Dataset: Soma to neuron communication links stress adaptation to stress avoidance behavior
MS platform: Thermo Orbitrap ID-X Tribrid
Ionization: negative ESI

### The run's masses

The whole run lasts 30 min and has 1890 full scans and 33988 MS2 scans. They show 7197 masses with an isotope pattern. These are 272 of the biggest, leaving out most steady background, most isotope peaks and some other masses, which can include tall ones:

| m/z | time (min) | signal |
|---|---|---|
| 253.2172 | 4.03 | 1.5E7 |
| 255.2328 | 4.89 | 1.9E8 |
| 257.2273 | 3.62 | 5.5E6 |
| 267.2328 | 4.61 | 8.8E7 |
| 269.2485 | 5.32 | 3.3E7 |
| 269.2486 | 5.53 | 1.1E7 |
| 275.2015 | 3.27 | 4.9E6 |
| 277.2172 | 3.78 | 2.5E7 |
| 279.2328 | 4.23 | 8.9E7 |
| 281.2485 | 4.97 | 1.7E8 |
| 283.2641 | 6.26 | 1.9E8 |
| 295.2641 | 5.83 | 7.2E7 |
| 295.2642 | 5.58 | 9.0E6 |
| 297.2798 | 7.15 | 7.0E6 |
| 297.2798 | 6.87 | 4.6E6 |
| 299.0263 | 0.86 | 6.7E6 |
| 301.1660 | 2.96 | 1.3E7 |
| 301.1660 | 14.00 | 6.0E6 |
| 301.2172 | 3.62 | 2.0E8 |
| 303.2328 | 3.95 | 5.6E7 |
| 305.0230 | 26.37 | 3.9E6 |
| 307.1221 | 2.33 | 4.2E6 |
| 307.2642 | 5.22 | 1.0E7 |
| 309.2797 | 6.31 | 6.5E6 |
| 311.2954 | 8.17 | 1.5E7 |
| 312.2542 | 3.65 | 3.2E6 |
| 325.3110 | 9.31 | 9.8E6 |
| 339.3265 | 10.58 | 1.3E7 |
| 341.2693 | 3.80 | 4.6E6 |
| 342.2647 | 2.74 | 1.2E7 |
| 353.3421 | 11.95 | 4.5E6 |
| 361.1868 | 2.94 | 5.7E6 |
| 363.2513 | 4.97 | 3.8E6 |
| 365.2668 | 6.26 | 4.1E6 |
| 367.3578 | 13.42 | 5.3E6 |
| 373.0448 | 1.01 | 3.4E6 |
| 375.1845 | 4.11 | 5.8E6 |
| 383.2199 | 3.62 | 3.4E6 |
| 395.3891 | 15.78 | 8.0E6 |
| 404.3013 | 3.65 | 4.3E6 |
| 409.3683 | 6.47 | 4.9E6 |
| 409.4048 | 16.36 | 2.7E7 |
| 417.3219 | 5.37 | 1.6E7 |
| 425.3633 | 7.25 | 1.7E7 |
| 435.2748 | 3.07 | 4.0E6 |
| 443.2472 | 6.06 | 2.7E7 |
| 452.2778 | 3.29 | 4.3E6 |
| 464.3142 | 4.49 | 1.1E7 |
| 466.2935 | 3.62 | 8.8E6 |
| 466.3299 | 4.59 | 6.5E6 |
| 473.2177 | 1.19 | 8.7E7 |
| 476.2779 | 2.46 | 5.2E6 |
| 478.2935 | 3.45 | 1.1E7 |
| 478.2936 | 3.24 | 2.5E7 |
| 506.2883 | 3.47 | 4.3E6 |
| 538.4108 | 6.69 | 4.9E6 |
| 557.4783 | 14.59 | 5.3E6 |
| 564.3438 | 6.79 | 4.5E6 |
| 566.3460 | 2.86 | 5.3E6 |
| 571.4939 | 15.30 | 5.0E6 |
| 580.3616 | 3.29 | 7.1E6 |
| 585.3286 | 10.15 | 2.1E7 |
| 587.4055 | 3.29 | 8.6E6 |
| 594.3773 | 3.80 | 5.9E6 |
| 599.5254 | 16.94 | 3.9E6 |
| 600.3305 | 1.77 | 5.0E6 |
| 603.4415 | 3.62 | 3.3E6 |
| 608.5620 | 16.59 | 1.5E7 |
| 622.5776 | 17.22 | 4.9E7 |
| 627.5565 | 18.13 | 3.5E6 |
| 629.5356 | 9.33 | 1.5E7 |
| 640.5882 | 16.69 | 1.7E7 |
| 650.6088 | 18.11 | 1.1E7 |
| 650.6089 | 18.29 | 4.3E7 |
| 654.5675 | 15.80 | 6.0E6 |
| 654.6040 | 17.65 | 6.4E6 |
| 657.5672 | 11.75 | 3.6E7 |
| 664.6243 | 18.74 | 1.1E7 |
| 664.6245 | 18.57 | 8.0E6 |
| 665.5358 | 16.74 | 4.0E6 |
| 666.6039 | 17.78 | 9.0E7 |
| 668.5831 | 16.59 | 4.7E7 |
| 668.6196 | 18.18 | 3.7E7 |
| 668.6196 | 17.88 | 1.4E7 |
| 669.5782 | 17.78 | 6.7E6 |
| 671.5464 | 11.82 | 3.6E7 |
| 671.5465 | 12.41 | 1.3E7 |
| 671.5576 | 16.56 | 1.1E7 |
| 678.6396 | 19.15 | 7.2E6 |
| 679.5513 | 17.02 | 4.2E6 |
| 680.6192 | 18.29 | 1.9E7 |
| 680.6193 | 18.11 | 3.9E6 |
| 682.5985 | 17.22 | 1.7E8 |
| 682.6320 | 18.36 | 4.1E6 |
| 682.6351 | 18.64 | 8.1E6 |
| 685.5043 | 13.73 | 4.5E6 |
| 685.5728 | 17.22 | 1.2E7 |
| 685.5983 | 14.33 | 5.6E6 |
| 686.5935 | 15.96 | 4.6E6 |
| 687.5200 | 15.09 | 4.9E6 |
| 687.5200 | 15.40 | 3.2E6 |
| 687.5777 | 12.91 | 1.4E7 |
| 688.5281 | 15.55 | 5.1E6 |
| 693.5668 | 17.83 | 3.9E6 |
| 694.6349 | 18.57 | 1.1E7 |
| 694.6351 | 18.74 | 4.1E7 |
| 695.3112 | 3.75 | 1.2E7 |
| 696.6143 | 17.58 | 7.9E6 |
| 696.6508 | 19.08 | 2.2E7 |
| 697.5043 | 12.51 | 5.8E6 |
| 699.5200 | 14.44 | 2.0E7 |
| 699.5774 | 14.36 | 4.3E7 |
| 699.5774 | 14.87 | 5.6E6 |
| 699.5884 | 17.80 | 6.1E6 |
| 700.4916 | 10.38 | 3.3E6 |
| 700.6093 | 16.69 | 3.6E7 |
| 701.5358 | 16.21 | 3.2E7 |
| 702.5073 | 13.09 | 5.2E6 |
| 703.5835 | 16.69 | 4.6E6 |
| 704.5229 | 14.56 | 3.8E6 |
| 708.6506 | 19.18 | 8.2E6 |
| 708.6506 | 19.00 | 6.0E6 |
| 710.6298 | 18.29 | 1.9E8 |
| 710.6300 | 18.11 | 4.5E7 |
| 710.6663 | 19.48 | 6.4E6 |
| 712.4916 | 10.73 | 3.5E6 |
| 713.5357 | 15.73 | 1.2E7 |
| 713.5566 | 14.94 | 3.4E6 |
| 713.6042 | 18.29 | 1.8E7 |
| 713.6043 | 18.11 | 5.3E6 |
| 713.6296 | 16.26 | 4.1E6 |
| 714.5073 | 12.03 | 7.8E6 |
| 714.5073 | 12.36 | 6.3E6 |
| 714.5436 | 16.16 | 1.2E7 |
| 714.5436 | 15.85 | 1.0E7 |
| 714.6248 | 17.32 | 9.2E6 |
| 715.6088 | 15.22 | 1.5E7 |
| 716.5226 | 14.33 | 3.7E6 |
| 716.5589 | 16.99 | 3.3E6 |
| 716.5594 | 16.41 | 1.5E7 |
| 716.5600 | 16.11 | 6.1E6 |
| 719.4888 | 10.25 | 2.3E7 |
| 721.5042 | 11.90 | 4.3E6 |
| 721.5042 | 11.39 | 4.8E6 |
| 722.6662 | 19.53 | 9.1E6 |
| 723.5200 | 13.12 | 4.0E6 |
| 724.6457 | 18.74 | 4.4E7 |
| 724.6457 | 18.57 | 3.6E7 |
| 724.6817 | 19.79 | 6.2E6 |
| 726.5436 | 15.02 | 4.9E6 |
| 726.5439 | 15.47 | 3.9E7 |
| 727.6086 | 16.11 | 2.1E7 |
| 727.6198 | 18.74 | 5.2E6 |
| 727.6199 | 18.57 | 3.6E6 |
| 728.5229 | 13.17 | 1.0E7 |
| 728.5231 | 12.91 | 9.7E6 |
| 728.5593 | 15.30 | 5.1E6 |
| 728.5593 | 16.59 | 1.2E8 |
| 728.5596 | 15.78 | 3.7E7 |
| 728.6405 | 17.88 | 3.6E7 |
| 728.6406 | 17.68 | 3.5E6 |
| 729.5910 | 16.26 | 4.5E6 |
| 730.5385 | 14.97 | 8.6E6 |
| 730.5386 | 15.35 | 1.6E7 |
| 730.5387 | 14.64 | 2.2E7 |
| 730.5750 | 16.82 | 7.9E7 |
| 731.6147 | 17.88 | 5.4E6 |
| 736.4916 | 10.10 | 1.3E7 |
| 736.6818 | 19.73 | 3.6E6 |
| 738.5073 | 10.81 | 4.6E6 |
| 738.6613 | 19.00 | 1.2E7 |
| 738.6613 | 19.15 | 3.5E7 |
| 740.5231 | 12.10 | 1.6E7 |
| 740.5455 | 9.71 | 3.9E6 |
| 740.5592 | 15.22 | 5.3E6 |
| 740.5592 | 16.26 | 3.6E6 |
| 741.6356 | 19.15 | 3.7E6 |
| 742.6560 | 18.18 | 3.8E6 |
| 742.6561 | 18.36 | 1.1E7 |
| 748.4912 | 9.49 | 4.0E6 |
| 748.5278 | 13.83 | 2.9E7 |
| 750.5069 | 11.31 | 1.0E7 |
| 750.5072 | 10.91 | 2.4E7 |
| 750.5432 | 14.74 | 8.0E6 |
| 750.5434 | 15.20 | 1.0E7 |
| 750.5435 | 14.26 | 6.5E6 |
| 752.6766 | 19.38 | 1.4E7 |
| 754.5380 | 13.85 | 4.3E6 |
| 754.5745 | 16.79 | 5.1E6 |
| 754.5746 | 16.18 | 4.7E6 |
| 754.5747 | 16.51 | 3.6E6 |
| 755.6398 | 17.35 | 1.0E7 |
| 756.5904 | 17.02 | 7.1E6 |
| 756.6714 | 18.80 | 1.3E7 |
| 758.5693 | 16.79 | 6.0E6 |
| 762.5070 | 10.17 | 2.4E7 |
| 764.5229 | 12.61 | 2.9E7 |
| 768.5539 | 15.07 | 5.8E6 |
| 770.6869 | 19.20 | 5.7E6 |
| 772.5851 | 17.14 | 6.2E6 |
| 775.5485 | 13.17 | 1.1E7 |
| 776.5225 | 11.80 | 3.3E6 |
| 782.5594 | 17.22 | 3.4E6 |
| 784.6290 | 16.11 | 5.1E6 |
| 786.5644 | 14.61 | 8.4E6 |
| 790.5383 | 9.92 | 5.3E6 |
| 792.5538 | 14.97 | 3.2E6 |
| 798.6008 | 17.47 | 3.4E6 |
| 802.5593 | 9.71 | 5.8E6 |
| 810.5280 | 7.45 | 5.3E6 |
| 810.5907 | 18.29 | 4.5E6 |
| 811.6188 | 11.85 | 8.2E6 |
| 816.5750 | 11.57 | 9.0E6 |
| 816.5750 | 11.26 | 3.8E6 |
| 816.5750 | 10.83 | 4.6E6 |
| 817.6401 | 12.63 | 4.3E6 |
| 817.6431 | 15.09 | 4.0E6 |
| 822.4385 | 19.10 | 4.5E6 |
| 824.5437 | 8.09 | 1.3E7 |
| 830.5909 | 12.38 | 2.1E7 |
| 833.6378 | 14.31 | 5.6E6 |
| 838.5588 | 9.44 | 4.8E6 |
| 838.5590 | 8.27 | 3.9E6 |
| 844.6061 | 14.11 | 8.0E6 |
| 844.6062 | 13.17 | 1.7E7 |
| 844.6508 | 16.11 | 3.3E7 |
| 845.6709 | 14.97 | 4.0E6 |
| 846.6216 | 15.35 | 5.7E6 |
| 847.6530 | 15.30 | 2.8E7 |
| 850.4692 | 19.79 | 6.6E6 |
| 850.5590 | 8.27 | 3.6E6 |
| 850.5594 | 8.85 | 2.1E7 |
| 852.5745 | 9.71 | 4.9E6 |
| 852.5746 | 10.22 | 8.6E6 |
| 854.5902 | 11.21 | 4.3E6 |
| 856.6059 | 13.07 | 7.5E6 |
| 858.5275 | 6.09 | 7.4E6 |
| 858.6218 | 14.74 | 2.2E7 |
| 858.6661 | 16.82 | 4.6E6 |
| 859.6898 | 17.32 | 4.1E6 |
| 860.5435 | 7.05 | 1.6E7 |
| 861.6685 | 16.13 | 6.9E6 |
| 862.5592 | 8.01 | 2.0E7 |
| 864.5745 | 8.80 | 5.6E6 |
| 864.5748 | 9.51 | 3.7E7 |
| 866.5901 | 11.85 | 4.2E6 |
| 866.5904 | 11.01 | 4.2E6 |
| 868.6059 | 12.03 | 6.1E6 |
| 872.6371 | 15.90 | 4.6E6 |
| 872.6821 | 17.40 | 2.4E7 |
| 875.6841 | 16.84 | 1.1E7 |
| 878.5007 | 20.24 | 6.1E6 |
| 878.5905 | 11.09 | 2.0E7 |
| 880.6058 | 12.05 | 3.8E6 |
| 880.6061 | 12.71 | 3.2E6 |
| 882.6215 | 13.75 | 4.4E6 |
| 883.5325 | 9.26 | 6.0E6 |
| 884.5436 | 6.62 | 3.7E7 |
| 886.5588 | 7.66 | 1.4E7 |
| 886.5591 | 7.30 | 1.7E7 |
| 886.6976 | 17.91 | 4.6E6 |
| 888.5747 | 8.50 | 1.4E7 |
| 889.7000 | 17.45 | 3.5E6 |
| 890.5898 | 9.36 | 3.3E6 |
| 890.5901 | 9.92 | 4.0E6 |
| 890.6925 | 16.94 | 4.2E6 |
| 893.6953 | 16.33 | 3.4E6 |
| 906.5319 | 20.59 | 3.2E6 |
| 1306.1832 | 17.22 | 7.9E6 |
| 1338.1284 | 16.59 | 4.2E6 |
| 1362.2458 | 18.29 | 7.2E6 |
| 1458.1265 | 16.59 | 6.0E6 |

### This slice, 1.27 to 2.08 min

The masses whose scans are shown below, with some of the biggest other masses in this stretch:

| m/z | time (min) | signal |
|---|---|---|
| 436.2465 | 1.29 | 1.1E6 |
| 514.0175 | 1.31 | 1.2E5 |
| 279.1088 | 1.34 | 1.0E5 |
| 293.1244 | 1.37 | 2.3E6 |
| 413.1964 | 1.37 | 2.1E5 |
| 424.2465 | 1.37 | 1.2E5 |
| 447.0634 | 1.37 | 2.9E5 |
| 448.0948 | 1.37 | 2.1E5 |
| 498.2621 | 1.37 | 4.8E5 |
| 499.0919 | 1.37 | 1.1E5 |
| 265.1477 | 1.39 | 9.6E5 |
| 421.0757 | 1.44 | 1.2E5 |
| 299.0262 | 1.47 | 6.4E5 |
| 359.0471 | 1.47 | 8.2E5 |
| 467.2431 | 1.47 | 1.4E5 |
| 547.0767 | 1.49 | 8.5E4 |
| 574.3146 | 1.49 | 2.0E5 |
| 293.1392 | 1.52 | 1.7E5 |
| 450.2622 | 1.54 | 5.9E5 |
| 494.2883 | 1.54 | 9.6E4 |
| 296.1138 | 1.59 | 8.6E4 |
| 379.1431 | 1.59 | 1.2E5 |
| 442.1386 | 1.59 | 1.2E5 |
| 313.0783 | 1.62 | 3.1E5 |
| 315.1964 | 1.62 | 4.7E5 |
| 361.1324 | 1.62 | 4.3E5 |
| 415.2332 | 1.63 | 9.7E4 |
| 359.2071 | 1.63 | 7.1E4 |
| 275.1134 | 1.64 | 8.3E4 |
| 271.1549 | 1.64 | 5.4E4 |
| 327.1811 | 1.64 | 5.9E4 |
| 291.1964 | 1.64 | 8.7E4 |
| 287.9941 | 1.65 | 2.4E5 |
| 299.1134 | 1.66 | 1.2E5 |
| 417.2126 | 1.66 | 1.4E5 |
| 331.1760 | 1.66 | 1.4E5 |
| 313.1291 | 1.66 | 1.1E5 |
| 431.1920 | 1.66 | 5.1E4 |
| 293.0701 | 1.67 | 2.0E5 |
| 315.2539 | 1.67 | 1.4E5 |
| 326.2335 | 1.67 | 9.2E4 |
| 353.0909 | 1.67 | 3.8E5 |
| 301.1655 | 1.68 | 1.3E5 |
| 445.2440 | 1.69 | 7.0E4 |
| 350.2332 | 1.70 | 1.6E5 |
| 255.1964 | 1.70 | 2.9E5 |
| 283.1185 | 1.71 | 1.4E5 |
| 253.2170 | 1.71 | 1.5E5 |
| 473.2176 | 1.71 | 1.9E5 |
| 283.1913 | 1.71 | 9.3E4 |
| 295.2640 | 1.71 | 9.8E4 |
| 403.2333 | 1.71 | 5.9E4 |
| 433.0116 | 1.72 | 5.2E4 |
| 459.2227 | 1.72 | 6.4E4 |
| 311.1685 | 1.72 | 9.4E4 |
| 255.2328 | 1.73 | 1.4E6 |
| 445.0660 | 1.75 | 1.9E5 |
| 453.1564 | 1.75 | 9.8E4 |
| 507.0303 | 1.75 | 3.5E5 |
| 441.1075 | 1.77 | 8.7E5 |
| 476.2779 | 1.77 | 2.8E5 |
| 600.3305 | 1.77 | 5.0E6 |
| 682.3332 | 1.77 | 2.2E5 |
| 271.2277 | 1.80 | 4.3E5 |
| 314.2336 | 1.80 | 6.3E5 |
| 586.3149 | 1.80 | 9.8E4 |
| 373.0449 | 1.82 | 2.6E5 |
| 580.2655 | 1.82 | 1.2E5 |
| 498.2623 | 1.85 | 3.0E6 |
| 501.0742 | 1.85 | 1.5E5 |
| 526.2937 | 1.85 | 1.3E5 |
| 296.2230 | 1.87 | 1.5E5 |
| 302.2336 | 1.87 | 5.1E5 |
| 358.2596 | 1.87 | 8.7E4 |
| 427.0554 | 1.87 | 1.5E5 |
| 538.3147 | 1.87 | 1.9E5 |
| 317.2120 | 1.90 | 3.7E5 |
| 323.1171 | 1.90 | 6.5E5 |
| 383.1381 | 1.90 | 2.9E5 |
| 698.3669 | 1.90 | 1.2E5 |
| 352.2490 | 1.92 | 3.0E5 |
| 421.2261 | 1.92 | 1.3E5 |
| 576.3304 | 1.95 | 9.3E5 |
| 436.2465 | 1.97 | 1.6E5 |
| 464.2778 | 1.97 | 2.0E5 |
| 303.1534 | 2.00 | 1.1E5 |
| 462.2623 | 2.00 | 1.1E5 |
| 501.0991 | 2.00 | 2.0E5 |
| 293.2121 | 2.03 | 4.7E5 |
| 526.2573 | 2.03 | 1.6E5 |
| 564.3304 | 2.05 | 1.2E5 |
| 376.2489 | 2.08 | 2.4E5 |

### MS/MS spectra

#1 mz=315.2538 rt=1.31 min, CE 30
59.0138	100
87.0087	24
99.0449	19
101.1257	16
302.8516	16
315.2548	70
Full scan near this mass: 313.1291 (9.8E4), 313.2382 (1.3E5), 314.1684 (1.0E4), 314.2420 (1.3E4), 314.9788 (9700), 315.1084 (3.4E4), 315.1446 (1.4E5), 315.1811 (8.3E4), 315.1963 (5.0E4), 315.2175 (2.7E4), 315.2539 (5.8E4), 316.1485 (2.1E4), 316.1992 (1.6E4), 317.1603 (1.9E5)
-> Ion formula C18H35O4-; adduct and structure open. Confidence 0.96.
Peak formulas, by exact mass: 59.0138: C2H3O2- | 87.0087: C3H3O3- | 99.0449: C5H7O2- | 315.2548: C18H35O4- (precursor)

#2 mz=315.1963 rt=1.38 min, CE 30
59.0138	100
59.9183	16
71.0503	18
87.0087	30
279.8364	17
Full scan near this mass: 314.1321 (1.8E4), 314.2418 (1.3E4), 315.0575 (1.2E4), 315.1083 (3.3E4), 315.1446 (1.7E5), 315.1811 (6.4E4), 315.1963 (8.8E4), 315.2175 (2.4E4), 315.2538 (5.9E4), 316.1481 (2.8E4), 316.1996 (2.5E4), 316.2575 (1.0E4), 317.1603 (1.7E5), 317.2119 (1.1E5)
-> Ion formula C20H27O3-; adduct and structure open. A better scan would help confirm this. Confidence 0.95. The spectrum may be mixed.
Peak formulas, by exact mass: 59.0138: C2H3O2- | 71.0503: C4H7O- | 87.0087: C3H3O3-

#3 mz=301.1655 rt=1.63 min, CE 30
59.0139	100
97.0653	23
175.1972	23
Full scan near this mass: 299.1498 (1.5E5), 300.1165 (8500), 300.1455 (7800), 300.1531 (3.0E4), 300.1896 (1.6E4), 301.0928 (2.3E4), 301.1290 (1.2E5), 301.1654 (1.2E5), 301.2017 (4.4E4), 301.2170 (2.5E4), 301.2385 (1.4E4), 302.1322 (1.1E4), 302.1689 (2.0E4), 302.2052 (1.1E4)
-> Tentative composition C15H25O6-. Confidence 0.83. The spectrum may be mixed.
Peak formulas, by exact mass: 59.0139: C2H3O2- | 97.0653: C6H9O-

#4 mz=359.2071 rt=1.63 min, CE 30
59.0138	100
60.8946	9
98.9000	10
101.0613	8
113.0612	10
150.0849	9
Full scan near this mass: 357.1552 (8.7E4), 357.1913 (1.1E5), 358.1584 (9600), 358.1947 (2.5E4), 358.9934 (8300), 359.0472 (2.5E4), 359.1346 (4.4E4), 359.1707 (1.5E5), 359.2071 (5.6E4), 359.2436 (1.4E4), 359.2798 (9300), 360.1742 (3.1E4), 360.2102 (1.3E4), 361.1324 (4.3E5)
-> Tentative composition C18H31O7-. Confidence 0.65. The spectrum may be mixed.
Peak formulas, by exact mass: 59.0138: C2H3O2- | 101.0613: C5H9O2- | 113.0612: C6H9O2-

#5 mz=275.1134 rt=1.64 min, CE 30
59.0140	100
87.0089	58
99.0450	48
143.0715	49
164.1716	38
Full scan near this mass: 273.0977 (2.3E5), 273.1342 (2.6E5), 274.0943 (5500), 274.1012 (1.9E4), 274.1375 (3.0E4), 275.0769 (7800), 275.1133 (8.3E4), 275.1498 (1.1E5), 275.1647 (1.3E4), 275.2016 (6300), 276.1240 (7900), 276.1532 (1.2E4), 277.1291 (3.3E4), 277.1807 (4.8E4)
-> Ion formula C12H19O7-; adduct and structure open. Confidence 0.93.
Peak formulas, by exact mass: 59.0140: C2H3O2- | 87.0089: C3H3O3- (C9H16O4 lost) | 99.0450: C5H7O2- (C7H12O5 lost) | 143.0715: C7H11O3- (C5H8O4 lost)

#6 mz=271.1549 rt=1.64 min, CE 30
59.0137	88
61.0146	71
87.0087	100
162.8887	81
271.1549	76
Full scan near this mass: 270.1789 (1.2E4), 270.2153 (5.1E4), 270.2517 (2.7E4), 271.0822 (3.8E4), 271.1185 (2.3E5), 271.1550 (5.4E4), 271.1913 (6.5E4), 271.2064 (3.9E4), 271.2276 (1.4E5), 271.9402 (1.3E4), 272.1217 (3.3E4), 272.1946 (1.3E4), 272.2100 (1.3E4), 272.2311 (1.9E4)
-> Ion formula C14H23O5-; adduct and structure open. Confidence 0.90.
Peak formulas, by exact mass: 59.0137: C2H3O2- | 87.0087: C3H3O3- (C11H20O2 lost) | 271.1549: C14H23O5- (precursor)

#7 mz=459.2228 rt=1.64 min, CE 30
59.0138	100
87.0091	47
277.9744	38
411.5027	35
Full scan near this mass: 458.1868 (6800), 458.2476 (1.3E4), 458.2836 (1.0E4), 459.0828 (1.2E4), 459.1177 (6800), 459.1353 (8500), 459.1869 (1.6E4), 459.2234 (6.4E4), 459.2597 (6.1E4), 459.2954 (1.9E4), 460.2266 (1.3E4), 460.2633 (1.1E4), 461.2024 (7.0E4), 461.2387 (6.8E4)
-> Tentative composition C22H35O10-. A better scan would help confirm this. Confidence 0.73. The spectrum may be mixed.
Peak formulas, by exact mass: 59.0138: C2H3O2- | 87.0091: C3H3O3-

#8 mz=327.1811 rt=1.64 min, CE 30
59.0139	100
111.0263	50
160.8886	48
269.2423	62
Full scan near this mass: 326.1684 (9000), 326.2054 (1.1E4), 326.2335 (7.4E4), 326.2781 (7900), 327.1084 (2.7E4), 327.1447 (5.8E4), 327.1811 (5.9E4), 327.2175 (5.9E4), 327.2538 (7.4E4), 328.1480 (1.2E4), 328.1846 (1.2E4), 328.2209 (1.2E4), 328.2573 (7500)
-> Tentative composition C17H27O6-. A better scan would help confirm this. The spectrum may be mixed.

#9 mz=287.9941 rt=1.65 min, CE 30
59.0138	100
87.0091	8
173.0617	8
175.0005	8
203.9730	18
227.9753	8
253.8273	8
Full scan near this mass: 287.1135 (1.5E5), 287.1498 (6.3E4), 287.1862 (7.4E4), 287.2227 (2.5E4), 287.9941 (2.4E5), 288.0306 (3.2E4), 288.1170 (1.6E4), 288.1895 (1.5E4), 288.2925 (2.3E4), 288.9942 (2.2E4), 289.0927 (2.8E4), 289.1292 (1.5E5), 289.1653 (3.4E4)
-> Candidate ion formulas, none certain: C8H8N3O5P2-, score 0.55. If right, neutral C8H9N3O5P2, [M-H]-. Under C8H8N3O5P2-: assigned ions: 203.9730 C4H4N3O3P2-, 59.0138 C2H3O2-.

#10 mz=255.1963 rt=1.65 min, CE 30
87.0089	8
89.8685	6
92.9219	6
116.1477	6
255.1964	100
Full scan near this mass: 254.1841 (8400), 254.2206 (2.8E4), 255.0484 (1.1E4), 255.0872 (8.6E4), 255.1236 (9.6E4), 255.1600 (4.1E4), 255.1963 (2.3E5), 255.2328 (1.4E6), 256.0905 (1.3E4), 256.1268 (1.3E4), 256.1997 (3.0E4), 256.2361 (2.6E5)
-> Ion formula C15H27O3-; adduct and structure open. The spectrum may be mixed.

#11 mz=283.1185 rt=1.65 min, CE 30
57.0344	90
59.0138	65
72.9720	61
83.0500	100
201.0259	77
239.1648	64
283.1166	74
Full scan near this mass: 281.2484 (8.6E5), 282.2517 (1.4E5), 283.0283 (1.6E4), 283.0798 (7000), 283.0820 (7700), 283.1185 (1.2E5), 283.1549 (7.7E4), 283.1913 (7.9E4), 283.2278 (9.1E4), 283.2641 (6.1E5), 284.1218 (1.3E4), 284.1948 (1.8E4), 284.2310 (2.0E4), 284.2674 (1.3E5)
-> Tentative composition C14H19O6-. A better scan would help confirm this. Confidence 0.88. The spectrum may be mixed.
Peak formulas, by exact mass: 57.0344: C3H5O- | 59.0138: C2H3O2- | 83.0500: C5H7O- | 283.1166: C14H19O6- (precursor)

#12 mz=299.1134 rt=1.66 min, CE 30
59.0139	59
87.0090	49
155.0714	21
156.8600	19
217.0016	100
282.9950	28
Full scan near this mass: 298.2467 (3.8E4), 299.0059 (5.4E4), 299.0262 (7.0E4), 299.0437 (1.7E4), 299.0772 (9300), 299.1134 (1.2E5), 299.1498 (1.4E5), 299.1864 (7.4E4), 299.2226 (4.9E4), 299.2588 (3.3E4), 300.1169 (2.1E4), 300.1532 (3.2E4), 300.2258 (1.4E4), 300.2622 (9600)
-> Ion formula C14H19O7-; adduct and structure open. This ion alone may not settle the call. The spectrum may be mixed.

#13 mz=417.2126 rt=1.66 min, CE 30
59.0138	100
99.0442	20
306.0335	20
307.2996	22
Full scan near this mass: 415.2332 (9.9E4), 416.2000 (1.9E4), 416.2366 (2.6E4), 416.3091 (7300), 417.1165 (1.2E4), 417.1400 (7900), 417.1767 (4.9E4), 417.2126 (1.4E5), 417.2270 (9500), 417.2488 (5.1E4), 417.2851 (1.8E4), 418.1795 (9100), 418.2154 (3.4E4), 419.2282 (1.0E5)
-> Tentative composition C20H33O9-. Confidence 0.72. The spectrum may be mixed.
Peak formulas, by exact mass: 59.0138: C2H3O2- | 99.0442: C5H7O2-

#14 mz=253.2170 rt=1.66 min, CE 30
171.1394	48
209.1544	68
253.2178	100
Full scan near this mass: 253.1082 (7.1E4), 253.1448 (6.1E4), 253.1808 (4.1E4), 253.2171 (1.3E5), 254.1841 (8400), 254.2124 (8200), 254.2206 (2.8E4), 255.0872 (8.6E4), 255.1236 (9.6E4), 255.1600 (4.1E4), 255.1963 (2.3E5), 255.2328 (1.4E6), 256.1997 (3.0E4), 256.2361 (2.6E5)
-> Ion formula C16H29O2-; adduct and structure open. A better scan would help confirm this. Confidence 0.98. The spectrum may be mixed.
Peak formulas, by exact mass: 171.1394: C10H19O2- (C6H10 lost) | 209.1544: C13H21O2- (C3H8 lost) | 253.2178: C16H29O2- (precursor)

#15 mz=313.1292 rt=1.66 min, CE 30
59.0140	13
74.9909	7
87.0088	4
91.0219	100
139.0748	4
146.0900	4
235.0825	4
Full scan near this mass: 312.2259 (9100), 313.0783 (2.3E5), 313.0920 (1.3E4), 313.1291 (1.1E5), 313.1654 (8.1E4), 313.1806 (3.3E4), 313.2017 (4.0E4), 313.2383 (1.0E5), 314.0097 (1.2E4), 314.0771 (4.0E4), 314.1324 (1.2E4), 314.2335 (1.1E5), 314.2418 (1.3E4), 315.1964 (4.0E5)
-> Tentative composition C15H21O7-. A better scan would help confirm this. Much of the strong signal is not assigned to this ion. The spectrum may be mixed.

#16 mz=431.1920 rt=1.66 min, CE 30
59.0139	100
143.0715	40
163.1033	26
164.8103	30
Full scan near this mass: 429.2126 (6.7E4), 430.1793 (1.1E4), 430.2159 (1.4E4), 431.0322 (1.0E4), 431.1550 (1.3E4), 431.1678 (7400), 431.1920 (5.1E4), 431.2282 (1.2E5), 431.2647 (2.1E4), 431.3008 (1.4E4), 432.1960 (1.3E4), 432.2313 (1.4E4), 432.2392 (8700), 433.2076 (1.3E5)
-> Tentative composition C20H31O10-. Confidence 0.54. The spectrum may be mixed.
Peak formulas, by exact mass: 59.0139: C2H3O2- | 143.0715: C7H11O3-

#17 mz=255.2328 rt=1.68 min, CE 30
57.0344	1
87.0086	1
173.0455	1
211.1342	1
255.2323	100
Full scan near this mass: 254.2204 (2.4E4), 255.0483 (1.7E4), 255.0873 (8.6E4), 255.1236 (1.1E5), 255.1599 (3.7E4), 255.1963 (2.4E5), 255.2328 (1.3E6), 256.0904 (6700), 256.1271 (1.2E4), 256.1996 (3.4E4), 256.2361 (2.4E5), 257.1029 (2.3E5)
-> Tentative composition C16H31O2-. A better scan would help confirm this.

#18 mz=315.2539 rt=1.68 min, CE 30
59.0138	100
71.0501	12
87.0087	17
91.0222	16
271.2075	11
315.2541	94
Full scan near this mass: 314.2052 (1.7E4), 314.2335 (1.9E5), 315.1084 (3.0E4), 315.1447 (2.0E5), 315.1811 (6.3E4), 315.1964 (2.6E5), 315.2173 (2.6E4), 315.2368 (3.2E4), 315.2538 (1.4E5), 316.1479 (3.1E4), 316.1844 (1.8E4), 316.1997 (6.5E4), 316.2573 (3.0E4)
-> Tentative composition C18H35O4-. Confidence 0.81. The spectrum may be mixed.
Peak formulas, by exact mass: 59.0138: C2H3O2- | 71.0501: C4H7O- | 87.0087: C3H3O3- | 315.2541: C18H35O4- (precursor)

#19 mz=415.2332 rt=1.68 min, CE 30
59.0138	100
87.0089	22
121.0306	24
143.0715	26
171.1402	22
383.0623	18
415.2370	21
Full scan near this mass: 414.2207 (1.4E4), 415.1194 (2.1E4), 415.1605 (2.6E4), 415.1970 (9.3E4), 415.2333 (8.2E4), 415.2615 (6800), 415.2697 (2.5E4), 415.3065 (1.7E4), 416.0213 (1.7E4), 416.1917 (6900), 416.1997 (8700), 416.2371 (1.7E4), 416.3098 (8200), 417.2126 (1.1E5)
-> Ion formula C21H35O8-; adduct and structure open. Confidence 0.98.
Peak formulas, by exact mass: 59.0138: C2H3O2- | 87.0089: C3H3O3- | 143.0715: C7H11O3- | 415.2370: C21H35O8- (precursor)

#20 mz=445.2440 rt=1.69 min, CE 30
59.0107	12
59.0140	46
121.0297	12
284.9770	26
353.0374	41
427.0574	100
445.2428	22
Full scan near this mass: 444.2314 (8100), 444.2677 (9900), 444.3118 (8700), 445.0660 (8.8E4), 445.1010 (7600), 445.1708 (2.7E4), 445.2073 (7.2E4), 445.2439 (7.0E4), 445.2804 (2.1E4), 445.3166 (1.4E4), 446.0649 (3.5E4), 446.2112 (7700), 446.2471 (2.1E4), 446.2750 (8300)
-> Tentative composition C22H37O9-. This ion alone may not settle the call. Much of the strong signal is not assigned to this ion. The spectrum may be mixed.

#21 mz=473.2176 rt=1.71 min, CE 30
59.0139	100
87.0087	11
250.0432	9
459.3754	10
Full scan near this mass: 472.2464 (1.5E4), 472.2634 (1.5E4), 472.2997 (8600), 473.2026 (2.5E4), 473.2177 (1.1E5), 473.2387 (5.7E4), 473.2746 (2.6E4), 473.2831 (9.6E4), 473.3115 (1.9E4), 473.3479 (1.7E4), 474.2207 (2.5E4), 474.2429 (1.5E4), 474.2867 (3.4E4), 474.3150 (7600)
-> Tentative composition C26H33O8-. A better scan would help confirm this. Confidence 0.83. The spectrum may be mixed.
Peak formulas, by exact mass: 59.0139: C2H3O2- | 87.0087: C3H3O3-

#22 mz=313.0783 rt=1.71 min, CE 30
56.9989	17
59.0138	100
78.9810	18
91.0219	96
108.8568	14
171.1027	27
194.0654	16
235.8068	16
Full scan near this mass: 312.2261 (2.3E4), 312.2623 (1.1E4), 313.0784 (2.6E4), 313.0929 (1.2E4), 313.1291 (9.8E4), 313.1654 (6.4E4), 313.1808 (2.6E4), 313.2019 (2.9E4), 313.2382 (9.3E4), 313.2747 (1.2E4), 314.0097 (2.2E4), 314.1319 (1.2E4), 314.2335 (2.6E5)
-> Candidate ion formulas, none certain: C11H21O6S2-, score 0.24. The spectrum may be mixed.

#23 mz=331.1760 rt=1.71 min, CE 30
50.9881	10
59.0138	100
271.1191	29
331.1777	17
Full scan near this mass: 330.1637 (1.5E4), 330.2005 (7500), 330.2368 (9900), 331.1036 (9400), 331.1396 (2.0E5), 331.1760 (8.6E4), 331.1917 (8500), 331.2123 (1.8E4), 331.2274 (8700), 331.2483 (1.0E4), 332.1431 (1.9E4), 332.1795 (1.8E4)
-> Tentative composition C16H27O7-. Confidence 0.78. The spectrum may be mixed.
Peak formulas, by exact mass: 59.0138: C2H3O2- | 271.1191: C13H19O6- (C3H8O lost) | 331.1777: C16H27O7- (precursor)

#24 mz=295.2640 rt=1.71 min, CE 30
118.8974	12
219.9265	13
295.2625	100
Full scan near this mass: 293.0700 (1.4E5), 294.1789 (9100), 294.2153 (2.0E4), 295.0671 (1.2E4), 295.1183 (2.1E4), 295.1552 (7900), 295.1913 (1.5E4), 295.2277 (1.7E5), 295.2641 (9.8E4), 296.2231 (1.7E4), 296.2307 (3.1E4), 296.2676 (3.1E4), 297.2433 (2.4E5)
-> Tentative composition C19H35O2-. A better scan would help confirm this. The spectrum may be mixed.

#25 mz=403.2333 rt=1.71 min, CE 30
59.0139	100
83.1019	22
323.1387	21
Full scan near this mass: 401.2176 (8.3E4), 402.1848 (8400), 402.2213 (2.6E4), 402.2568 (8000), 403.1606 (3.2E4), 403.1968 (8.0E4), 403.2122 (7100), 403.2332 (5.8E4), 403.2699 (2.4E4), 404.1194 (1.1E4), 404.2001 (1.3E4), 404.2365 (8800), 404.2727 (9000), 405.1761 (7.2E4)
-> Ion formula C20H35O8-; adduct and structure open. Confidence 0.92.
Peak formulas, by exact mass: 59.0139: C2H3O2-

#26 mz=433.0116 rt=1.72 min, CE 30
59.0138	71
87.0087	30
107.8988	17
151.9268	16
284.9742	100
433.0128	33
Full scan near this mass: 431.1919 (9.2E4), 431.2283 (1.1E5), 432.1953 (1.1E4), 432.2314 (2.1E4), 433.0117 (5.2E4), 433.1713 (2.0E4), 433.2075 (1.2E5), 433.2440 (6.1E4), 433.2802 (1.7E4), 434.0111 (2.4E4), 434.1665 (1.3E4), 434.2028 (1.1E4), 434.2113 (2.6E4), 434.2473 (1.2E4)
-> Unassigned. The spectrum may be mixed.

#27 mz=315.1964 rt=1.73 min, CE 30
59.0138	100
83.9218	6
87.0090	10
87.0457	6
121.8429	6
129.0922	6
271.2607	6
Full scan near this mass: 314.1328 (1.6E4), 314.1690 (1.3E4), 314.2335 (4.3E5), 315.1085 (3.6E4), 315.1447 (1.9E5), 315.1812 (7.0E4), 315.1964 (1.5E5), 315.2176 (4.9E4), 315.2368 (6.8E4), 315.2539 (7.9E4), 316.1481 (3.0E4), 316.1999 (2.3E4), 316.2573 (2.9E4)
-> Tentative composition C20H27O3-. Confidence 0.65. The spectrum may be mixed.
Peak formulas, by exact mass: 59.0138: C2H3O2- | 87.0090: C3H3O3- | 87.0457: C4H7O2- | 129.0922: C7H13O2- (C13H14O lost)

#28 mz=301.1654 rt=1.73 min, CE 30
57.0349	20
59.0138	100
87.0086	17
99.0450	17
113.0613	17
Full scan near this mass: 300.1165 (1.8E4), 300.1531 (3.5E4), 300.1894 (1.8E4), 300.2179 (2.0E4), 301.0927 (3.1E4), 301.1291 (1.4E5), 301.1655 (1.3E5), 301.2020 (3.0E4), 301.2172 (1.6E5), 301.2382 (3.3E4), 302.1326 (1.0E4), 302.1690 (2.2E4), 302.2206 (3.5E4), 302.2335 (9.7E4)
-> Ion formula C15H25O6-; adduct and structure open. Confidence 1.00.
Peak formulas, by exact mass: 57.0349: C3H5O- | 59.0138: C2H3O2- | 87.0086: C3H3O3- | 99.0450: C5H7O2- | 113.0613: C6H9O2- (C9H16O4 lost)

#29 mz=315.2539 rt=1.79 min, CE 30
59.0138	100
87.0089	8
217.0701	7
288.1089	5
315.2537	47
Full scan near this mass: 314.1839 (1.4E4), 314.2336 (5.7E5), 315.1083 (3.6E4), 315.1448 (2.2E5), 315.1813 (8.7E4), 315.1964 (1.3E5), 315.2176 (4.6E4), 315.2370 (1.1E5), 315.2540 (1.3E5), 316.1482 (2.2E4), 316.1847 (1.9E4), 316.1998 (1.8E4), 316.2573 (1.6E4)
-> Ion formula C18H35O4-; adduct and structure open. Confidence 0.98.
Peak formulas, by exact mass: 59.0138: C2H3O2- | 87.0089: C3H3O3- | 315.2537: C18H35O4- (precursor)

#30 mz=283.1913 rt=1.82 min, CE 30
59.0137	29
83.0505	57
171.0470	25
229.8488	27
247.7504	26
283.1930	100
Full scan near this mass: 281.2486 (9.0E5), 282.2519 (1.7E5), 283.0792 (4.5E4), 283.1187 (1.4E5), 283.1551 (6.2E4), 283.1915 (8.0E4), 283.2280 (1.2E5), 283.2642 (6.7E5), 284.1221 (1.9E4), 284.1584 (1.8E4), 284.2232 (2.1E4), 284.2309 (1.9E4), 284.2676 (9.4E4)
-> Ion formula C16H27O4-; adduct and structure open. Confidence 0.95.
Peak formulas, by exact mass: 59.0137: C2H3O2- | 83.0505: C5H7O- | 283.1930: C16H27O4- (precursor)

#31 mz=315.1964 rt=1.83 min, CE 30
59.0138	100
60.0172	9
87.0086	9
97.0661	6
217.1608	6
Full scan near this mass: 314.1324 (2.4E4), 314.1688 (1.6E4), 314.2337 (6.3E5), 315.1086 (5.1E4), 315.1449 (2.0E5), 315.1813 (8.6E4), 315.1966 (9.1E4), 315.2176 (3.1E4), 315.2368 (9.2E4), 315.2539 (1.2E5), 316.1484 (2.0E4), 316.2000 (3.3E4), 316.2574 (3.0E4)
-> Ion C20H27O3-, likely [M-H]- of C20H28O3; structure open. A better scan would help confirm this. Confidence 0.75. The spectrum may be mixed.
Peak formulas, by exact mass: 59.0138: C2H3O2- | 87.0086: C3H3O3- | 97.0661: C6H9O-

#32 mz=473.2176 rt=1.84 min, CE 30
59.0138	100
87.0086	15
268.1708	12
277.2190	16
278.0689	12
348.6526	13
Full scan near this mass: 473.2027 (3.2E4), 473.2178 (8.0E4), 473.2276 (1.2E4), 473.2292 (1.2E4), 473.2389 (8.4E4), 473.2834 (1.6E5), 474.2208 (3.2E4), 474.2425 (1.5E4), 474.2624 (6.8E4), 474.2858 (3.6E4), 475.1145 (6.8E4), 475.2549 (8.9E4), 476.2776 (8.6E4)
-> Tentative composition C26H33O8-. A better scan would help confirm this. Confidence 0.72. The spectrum may be mixed.
Peak formulas, by exact mass: 59.0138: C2H3O2- | 87.0086: C3H3O3-

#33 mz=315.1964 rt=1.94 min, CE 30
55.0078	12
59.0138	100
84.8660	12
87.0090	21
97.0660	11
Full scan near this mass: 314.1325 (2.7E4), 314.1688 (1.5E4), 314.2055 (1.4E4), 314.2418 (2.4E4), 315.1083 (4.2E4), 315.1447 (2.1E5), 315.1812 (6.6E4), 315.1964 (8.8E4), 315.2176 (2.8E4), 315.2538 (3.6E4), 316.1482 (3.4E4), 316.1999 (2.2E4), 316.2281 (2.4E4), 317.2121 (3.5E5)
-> Ion C20H27O3-, likely [M-H]- of C20H28O3; structure open. A better scan would help confirm this. Confidence 0.73. The spectrum may be mixed.
Peak formulas, by exact mass: 59.0138: C2H3O2- | 87.0090: C3H3O3- | 97.0660: C6H9O-

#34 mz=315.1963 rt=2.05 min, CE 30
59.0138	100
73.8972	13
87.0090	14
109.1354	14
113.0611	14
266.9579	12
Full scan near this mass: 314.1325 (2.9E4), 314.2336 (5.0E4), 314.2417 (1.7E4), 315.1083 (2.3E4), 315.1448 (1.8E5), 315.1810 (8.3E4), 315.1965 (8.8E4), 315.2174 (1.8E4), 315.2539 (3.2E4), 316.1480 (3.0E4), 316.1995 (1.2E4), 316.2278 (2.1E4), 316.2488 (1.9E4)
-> Ion C20H27O3-, likely [M-H]- of C20H28O3; structure open. Confidence 0.77. The spectrum may be mixed.
Peak formulas, by exact mass: 59.0138: C2H3O2- | 87.0090: C3H3O3- | 113.0611: C6H9O2-

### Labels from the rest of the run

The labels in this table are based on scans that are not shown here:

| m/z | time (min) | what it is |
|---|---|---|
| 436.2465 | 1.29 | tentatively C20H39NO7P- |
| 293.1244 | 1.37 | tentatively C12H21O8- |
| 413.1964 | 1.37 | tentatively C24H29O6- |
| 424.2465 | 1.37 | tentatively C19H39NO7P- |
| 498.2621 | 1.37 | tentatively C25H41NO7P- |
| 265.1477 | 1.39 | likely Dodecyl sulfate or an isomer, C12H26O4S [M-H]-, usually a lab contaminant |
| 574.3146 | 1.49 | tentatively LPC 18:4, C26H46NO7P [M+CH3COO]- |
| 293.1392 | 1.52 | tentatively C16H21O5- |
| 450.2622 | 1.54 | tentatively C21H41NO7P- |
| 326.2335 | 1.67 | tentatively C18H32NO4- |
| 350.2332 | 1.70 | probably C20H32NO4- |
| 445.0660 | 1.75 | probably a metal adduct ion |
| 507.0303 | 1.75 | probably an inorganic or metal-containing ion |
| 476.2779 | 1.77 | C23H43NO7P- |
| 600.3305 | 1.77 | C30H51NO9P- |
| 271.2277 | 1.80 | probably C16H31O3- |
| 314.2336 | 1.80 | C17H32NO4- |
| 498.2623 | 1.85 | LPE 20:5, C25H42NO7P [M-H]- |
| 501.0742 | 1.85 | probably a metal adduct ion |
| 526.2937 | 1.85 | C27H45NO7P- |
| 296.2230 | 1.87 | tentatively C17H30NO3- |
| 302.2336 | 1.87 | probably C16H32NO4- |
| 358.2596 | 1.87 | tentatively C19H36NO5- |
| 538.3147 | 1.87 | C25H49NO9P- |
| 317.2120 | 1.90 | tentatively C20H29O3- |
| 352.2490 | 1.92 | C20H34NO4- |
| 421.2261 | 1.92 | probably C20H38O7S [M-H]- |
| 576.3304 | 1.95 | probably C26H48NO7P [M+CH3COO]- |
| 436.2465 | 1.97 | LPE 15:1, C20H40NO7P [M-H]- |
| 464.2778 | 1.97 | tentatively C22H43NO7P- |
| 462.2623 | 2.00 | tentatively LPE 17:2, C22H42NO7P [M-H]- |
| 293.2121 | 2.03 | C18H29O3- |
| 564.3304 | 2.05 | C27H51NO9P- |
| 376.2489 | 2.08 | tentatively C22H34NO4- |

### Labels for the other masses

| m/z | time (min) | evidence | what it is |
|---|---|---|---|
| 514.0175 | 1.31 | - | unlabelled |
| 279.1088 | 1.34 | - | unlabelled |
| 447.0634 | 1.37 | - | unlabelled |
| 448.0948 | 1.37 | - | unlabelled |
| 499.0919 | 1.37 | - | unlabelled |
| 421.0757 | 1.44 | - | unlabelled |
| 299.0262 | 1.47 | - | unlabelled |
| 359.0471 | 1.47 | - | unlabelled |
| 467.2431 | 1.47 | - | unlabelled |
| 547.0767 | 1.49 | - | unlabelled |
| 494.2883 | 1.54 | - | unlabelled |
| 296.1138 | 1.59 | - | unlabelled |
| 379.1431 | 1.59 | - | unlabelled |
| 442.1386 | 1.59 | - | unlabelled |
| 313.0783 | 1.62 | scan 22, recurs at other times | unlabelled (perhaps background, or a peak's tail) |
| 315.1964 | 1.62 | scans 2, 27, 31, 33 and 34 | probably C20H28O3 [M-H]- (the spectrum may be mixed) |
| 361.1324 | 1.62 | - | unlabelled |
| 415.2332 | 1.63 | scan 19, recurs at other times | C21H35O8- (perhaps background, or a peak's tail) |
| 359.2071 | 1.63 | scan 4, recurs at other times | tentatively C18H31O7- (the spectrum may be mixed) (perhaps background, or a peak's tail) |
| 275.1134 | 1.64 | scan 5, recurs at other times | C12H19O7- (perhaps background, or a peak's tail) |
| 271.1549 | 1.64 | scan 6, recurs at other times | C14H23O5- (perhaps background, or a peak's tail) |
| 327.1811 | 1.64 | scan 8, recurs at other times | tentatively C17H27O6- (the spectrum may be mixed) (perhaps background, or a peak's tail) |
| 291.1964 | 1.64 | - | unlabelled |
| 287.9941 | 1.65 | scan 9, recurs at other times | unlabelled (perhaps background, or a peak's tail) |
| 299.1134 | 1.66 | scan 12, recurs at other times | probably C14H19O7- (the spectrum may be mixed) (perhaps background, or a peak's tail) |
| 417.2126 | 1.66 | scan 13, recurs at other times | tentatively C20H33O9- (the spectrum may be mixed) (perhaps background, or a peak's tail) |
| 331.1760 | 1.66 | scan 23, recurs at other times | tentatively C16H27O7- (the spectrum may be mixed) (perhaps background, or a peak's tail) |
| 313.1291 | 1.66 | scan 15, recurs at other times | tentatively C15H21O7- (the spectrum may be mixed) (perhaps background, or a peak's tail) |
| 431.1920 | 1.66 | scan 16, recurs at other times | tentatively C20H31O10- (the spectrum may be mixed) (perhaps background, or a peak's tail) |
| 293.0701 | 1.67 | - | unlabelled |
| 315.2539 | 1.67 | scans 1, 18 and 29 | C18H35O4- |
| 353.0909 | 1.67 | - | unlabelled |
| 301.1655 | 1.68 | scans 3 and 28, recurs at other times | tentatively C15H25O6- (the spectrum may be mixed) (perhaps background, or a peak's tail) |
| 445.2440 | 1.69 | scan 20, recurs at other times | tentatively C22H37O9- (the spectrum may be mixed) (perhaps background, or a peak's tail) |
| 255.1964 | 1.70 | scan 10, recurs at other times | probably C15H27O3- (the spectrum may be mixed) (perhaps background, or a peak's tail) |
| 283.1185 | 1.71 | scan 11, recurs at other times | tentatively C14H19O6- (the spectrum may be mixed) (perhaps background, or a peak's tail) |
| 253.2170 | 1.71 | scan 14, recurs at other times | probably C16H29O2- (the spectrum may be mixed) (perhaps background, or a peak's tail) |
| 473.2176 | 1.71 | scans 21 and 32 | tentatively C26H33O8- (the spectrum may be mixed) |
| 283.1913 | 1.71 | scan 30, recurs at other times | C16H27O4- (perhaps background, or a peak's tail) |
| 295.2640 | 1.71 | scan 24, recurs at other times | tentatively C19H35O2- (the spectrum may be mixed) (perhaps background, or a peak's tail) |
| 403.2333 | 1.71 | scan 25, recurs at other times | C20H35O8- (perhaps background, or a peak's tail) |
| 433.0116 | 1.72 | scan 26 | unlabelled |
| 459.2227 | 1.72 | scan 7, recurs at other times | tentatively C22H35O10- (the spectrum may be mixed) (perhaps background, or a peak's tail) |
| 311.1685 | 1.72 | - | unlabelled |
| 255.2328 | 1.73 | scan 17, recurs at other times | tentatively C16H31O2- (perhaps background, or a peak's tail) |
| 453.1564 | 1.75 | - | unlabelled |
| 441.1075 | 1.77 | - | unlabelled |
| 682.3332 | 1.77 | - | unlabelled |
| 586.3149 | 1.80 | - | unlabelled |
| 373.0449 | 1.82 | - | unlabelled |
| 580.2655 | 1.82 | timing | probably [M-H+CH3COONa]- of the molecule that gives 498.2623 (LPE 20:5) |
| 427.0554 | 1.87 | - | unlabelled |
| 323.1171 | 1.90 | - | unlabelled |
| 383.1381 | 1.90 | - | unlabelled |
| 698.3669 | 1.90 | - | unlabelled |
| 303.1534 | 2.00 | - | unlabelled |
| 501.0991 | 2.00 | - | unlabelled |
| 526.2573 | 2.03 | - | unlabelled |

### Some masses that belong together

- At 1.85 min, 2 masses probably come from one molecule, LPE 20:5 (C25H42NO7P): 498.2623 [M-H]- and 580.2655 [M-H+CH3COONa]-.